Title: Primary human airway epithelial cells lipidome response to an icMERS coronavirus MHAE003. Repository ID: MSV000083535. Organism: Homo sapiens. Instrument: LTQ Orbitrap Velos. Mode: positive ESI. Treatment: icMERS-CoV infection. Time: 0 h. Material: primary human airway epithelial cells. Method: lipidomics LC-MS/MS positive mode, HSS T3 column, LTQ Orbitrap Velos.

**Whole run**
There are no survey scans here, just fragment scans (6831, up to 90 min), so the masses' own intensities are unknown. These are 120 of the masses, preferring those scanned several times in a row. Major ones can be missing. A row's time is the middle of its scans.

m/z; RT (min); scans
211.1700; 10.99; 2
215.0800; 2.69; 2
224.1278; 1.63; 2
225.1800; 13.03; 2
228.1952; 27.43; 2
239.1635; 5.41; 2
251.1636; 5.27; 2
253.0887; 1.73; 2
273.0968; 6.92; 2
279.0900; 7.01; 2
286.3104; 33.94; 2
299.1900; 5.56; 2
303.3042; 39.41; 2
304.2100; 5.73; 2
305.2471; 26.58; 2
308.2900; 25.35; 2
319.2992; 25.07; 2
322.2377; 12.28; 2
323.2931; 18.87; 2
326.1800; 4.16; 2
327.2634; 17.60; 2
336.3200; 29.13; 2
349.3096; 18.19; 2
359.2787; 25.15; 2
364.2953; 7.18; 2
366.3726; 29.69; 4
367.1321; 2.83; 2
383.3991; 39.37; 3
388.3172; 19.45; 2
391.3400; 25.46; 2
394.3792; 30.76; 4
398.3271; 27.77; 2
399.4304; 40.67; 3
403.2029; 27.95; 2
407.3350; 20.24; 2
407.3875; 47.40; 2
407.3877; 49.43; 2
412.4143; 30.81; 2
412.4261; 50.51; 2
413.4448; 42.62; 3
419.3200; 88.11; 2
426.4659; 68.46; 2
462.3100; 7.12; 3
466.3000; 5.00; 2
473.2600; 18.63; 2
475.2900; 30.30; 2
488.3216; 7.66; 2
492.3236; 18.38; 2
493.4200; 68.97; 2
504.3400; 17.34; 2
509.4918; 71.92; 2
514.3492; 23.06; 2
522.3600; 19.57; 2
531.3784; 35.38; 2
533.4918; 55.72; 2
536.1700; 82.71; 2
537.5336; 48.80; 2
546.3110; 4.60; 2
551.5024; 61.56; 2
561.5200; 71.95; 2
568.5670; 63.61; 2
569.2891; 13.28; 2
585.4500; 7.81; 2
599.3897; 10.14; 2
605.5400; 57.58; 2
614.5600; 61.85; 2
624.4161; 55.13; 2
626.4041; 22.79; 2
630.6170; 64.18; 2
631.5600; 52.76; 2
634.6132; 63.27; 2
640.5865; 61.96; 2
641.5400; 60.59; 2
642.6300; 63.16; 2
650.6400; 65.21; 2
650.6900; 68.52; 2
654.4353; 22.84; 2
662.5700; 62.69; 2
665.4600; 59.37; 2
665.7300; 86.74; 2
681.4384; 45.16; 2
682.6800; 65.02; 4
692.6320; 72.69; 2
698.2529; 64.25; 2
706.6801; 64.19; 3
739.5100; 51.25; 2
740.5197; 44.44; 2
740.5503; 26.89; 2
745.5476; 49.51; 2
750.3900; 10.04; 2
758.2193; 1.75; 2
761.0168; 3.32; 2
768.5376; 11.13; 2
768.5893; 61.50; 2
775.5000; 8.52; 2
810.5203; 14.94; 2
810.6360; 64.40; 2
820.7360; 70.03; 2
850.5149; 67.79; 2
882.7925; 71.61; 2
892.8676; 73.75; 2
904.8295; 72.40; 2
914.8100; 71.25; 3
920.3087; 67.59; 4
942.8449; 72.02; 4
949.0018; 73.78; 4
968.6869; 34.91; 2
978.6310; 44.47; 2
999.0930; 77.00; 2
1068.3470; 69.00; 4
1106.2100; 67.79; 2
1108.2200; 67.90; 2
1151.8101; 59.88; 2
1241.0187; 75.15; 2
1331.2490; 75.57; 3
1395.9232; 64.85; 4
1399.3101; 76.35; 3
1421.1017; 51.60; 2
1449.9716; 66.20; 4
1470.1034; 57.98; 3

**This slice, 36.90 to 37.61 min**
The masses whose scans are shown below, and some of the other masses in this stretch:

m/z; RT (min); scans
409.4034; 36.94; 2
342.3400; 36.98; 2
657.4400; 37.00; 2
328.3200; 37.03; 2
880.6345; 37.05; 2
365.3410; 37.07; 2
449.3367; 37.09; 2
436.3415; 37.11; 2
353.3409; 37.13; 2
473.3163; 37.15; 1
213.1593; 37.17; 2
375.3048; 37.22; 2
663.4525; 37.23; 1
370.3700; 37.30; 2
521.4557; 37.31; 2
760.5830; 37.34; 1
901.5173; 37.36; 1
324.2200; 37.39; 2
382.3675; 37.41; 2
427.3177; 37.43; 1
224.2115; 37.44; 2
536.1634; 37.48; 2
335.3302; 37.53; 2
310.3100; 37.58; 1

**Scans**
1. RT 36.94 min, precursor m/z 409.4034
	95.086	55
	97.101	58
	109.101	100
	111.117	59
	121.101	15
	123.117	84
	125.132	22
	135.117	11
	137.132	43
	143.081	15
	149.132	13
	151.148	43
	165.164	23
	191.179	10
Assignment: Likely formula C27H52O2 ([M+H]+, ion C27H53O2+).
Fragment ions:
  95.086 C7H11+
  97.101 C7H13+
  109.101 C8H13+
  111.117 C8H15+
  121.101 C9H13+
  123.117 C9H15+
  125.132 C9H17+
  135.117 C10H15+
  137.132 C10H17+
  149.132 C11H17+
  151.148 C11H19+
  165.164 C12H21+
  191.179 C14H23+

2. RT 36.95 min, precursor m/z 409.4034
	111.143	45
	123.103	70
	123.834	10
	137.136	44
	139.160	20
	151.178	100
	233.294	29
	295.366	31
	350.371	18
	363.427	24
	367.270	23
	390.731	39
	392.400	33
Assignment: Composition C27H53O2+; not identified further. This scan alone may not settle the call. Some main peaks are unassigned, so the spectrum may be mixed.

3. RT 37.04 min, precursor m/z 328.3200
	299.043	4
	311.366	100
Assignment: Composition C20H42NO2+; not identified further. Some main peaks are unassigned, so the spectrum may be mixed.

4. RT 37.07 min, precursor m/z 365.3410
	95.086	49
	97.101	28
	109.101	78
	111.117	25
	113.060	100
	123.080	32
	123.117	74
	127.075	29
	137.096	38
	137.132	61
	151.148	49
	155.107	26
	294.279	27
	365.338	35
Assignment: Composition C24H45O2+; not identified further.
Fragment ions:
  95.086 C7H11+
  97.101 C7H13+
  109.101 C8H13+
  111.117 C8H15+
  113.060 C6H9O2+
  123.080 C8H11O+
  123.117 C9H15+
  127.075 C7H11O2+
  137.096 C9H13O+
  137.132 C10H17+
  151.148 C11H19+
  155.107 C9H15O2+
  365.338 C24H45O2+ precursor

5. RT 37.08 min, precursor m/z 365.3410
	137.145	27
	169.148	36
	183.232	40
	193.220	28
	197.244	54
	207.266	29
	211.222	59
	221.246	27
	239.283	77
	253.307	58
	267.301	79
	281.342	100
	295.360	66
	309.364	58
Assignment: Composition C24H45O2+; not identified further. This scan alone may not settle the call. Some main peaks are unassigned, so the spectrum may be mixed.

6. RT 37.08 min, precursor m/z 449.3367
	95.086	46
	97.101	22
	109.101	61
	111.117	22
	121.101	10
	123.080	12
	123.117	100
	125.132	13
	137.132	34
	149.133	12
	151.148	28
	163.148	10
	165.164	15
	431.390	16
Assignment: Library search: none. No formula scored well. Low-mass fragments fit 165.164 C12H21+, 163.148 C12H19+, 151.148 C11H19+, 149.133 C11H17+, 137.132 C10H17+, 125.132 C9H17+, 123.117 C9H15+, 123.080 C8H11O+, 121.101 C9H13+, 111.117 C8H15+, 109.101 C8H13+, 97.101 C7H13+, 95.086 C7H11+.

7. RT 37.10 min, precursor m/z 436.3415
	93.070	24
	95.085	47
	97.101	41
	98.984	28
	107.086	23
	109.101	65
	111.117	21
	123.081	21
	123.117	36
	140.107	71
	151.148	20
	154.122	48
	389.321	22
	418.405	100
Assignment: Tentative composition C26H46NO4+.
Fragment ions:
  93.070 C7H9+
  95.085 C7H11+
  97.101 C7H13+
  107.086 C8H11+
  109.101 C8H13+
  111.117 C8H15+
  123.081 C8H11O+
  123.117 C9H15+
  151.148 C11H19+
  154.122 C9H16NO+

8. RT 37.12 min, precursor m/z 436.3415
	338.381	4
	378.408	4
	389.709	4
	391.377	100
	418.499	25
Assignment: Tentative composition C26H46NO4+. This scan alone may not settle the call. Some main peaks are unassigned, so the spectrum may be mixed.

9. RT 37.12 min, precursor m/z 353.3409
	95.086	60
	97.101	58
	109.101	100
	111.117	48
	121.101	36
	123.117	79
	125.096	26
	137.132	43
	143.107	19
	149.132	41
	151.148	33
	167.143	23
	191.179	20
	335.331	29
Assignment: Likely formula C23H44O2 ([M+H]+, ion C23H45O2+).
Fragment ions:
  95.086 C7H11+
  97.101 C7H13+
  109.101 C8H13+
  111.117 C8H15+
  121.101 C9H13+
  123.117 C9H15+
  125.096 C8H13O+
  137.132 C10H17+
  143.107 C8H15O2+
  149.132 C11H17+
  151.148 C11H19+
  167.143 C11H19O+
  191.179 C14H23+
  335.331 C23H43O+

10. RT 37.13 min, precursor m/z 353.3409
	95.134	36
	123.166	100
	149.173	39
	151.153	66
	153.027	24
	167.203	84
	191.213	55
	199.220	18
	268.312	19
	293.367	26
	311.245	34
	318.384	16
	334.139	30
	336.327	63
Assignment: Composition C23H45O2+; not identified further. This scan alone may not settle the call. Some main peaks are unassigned, so the spectrum may be mixed.

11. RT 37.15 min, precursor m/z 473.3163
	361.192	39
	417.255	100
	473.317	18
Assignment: Likely formula C29H45O3P ([M+H]+, ion C29H46O3P+). Likely class: Benzene and substituted derivatives.
Fragment ions:
  361.192 C21H30O3P+
  417.255 C25H38O3P+
  473.317 C29H46O3P+ precursor

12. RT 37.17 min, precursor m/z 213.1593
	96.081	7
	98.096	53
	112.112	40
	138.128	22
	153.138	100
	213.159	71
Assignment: Composition C11H21N2O2+; not identified further.
Fragment ions:
  96.081 C6H10N+
  98.096 C6H12N+
  112.112 C7H14N+
  138.128 C9H16N+
  153.138 C9H17N2+
  213.159 C11H21N2O2+ precursor

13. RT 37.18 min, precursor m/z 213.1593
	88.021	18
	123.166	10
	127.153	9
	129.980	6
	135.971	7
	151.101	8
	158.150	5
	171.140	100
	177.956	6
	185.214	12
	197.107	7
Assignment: Tentative composition C11H21N2O2+. Some main peaks are unassigned, so the spectrum may be mixed.

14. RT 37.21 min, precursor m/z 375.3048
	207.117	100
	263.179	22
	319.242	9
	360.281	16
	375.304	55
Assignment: Tentative composition C28H39+.
Fragment ions:
  207.117 C16H15+
  263.179 C20H23+
  319.242 C24H31+
  360.281 C27H36+•
  375.304 C28H39+ precursor

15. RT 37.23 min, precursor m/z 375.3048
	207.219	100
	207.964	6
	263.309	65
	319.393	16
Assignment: Tentative composition C28H39+. This scan alone may not settle the call. Some main peaks are unassigned, so the spectrum may be mixed.

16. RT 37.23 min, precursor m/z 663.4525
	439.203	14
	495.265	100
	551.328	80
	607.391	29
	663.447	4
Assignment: Likely Tris(2,4-di-tert-butylphenyl)phosphate, CC(C)(C)c1ccc(OP(=O)(Oc2ccc(C(C)(C)C)cc2C(C)(C)C)Oc2ccc(C(C)(C)C)cc2C(C)(C)C)c(C(C)(C)C)c1 (C42H63O4P, [M+H]+). Likely class: Organic phosphoric acids and derivatives.
Fragment ions:
  439.203 C26H32O4P+
  495.265 C30H40O4P+
  551.328 C34H48O4P+
  607.391 C38H56O4P+
  663.447 C42H64O4P+ precursor
Possible structures for C42H63O4P [M+H]+ (probability):
  Tris(2,4-di-tert-butylphenyl)phosphate, CC(C)(C)c1ccc(OP(=O)(Oc2ccc(C(C)(C)C)cc2C(C)(C)C)Oc2ccc(C(C)(C)C)cc2C(C)(C)C)c(C(C)(C)C)c1 0.80
  tris(3,5-ditert-butylphenyl) phosphate, CC(C)(C)c1cc(OP(=O)(Oc2cc(C(C)(C)C)cc(C(C)(C)C)c2)Oc2cc(C(C)(C)C)cc(C(C)(C)C)c2)cc(C(C)(C)C)c1 0.04
  not listed 0.16

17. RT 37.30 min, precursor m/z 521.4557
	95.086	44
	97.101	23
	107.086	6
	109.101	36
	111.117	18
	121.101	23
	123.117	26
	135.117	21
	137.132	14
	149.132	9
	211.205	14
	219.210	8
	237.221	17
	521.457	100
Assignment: Likely formula C33H62O5 ([M+H-H2O]+, ion C33H61O4+). Likely class: Glycerolipids.
Fragment ions:
  95.086 C7H11+
  97.101 C7H13+
  107.086 C8H11+
  109.101 C8H13+
  111.117 C8H15+
  121.101 C9H13+
  123.117 C9H15+
  135.117 C10H15+
  137.132 C10H17+
  149.132 C11H17+
  211.205 C14H27O+
  219.210 C16H27+
  237.221 C16H29O+
  521.457 C33H61O4+ precursor

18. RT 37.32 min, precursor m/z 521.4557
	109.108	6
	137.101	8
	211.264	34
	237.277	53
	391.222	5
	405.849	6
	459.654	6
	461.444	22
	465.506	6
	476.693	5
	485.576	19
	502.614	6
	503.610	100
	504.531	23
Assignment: Composition C33H61O4+; not identified further. This scan alone may not settle the call.

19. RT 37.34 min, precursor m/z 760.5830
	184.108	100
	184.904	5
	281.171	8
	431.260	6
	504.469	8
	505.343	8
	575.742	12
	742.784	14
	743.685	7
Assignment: Tentative composition C42H83NO8P+. This scan alone may not settle the call.

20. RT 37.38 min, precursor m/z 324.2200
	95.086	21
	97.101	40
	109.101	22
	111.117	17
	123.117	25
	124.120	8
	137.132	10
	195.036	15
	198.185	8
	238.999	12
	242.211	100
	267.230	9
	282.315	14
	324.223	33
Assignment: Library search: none. Formula candidates: C15H34NO4S+ 0.24. Low-mass fragments fit 137.132 C10H17+, 123.117 C9H15+, 111.117 C8H15+, 109.101 C8H13+, 97.101 C7H13+, 95.086 C7H11+.

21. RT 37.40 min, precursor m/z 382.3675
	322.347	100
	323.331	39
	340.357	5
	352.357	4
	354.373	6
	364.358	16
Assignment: Likely formula C24H47NO2 ([M+H]+, ion C24H48NO2+).
Fragment ions:
  322.347 C22H44N+
  323.331 C22H43O+
  340.357 C22H46NO+
  352.357 C23H46NO+
  354.373 C23H48NO+
  364.358 C24H46NO+

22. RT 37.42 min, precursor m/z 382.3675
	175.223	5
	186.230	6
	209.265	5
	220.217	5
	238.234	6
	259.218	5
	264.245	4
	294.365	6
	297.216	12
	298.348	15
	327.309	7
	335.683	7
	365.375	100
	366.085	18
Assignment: Composition C24H48NO2+; not identified further. This scan alone may not settle the call. Some main peaks are unassigned, so the spectrum may be mixed.

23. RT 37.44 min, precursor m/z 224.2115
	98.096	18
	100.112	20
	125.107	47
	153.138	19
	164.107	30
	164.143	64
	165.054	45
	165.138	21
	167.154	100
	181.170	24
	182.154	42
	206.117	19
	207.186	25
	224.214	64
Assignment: Likely formula C13H25N3 ([M+H]+, ion C13H26N3+).
Fragment ions:
  98.096 C6H12N+
  100.112 C6H14N+
  125.107 C7H13N2+
  153.138 C9H17N2+
  164.143 C11H18N+
  165.138 C10H17N2+
  167.154 C10H19N2+
  181.170 C11H21N2+
  207.186 C13H23N2+
  224.214 C13H26N3+ precursor
Possible structures for C13H25N3 [M+H]+ (probability):
  CC(C)C1N2CC3(C)CN1CC(C)(C2)C3N 0.11
  not listed 0.89

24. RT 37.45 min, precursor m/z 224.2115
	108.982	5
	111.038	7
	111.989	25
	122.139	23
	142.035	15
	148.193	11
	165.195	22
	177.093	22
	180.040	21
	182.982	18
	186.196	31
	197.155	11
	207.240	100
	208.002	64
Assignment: Composition C13H26N3+; not identified further. This scan alone may not settle the call. Some main peaks are unassigned, so the spectrum may be mixed.

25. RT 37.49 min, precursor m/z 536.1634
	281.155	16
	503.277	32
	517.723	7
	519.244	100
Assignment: Likely siloxane background ion. This scan alone may not settle the call.

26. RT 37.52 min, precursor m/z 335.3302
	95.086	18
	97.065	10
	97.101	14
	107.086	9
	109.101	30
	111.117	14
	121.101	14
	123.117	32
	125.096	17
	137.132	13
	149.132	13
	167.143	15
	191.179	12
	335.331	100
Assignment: Composition C23H43O+; not identified further.
Fragment ions:
  95.086 C7H11+
  97.065 C6H9O+
  97.101 C7H13+
  107.086 C8H11+
  109.101 C8H13+
  111.117 C8H15+
  121.101 C9H13+
  123.117 C9H15+
  125.096 C8H13O+
  137.132 C10H17+
  149.132 C11H17+
  167.143 C11H19O+
  191.179 C14H23+
  335.331 C23H43O+ precursor

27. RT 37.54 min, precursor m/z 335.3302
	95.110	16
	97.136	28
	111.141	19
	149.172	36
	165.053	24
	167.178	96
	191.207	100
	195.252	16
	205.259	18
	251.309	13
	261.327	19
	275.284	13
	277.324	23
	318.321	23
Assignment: Composition C23H43O+; not identified further. This scan alone may not settle the call. Some main peaks are unassigned, so the spectrum may be mixed.

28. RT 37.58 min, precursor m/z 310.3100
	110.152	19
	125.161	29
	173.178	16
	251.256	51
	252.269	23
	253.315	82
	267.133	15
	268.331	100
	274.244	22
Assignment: Tentative composition C20H40NO+. This scan alone may not settle the call. Some main peaks are unassigned, so the spectrum may be mixed.

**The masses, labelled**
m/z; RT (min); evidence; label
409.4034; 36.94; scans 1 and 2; probably C27H52O2 [M+H]+
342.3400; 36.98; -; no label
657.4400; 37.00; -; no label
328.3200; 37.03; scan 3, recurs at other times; probably C20H42NO2+ (the spectrum may be mixed) (perhaps background, or a peak's tail)
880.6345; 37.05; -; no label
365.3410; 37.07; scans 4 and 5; C24H45O2+
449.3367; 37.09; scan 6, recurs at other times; no label (perhaps background, or a peak's tail)
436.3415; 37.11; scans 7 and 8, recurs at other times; tentatively C26H46NO4+ (perhaps background, or a peak's tail)
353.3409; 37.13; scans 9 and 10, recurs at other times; probably C23H44O2 [M+H]+ (perhaps background, or a peak's tail)
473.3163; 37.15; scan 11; probably C29H45O3P [M+H]+
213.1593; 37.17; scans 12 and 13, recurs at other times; C11H21N2O2+ (perhaps background, or a peak's tail)
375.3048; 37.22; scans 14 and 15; tentatively C28H39+
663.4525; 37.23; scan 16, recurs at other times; likely Tris(2,4-di-tert-butylphenyl)phosphate, C42H63O4P [M+H]+, usually a lab contaminant (perhaps background, or a peak's tail)
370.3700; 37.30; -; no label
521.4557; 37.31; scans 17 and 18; probably C33H62O5 [M+H-H2O]+
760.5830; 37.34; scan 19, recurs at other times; tentatively C42H83NO8P+ (perhaps background, or a peak's tail)
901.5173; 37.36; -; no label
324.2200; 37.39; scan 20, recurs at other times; no label (perhaps background, or a peak's tail)
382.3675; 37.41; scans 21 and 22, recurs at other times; probably C24H47NO2 [M+H]+ (perhaps background, or a peak's tail)
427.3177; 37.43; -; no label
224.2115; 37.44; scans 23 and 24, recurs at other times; probably C13H25N3 [M+H]+ (perhaps background, or a peak's tail)
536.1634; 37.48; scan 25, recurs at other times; probably a siloxane background ion (perhaps background, or a peak's tail)
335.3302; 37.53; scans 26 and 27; C23H43O+
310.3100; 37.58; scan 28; tentatively C20H40NO+ (the spectrum may be mixed)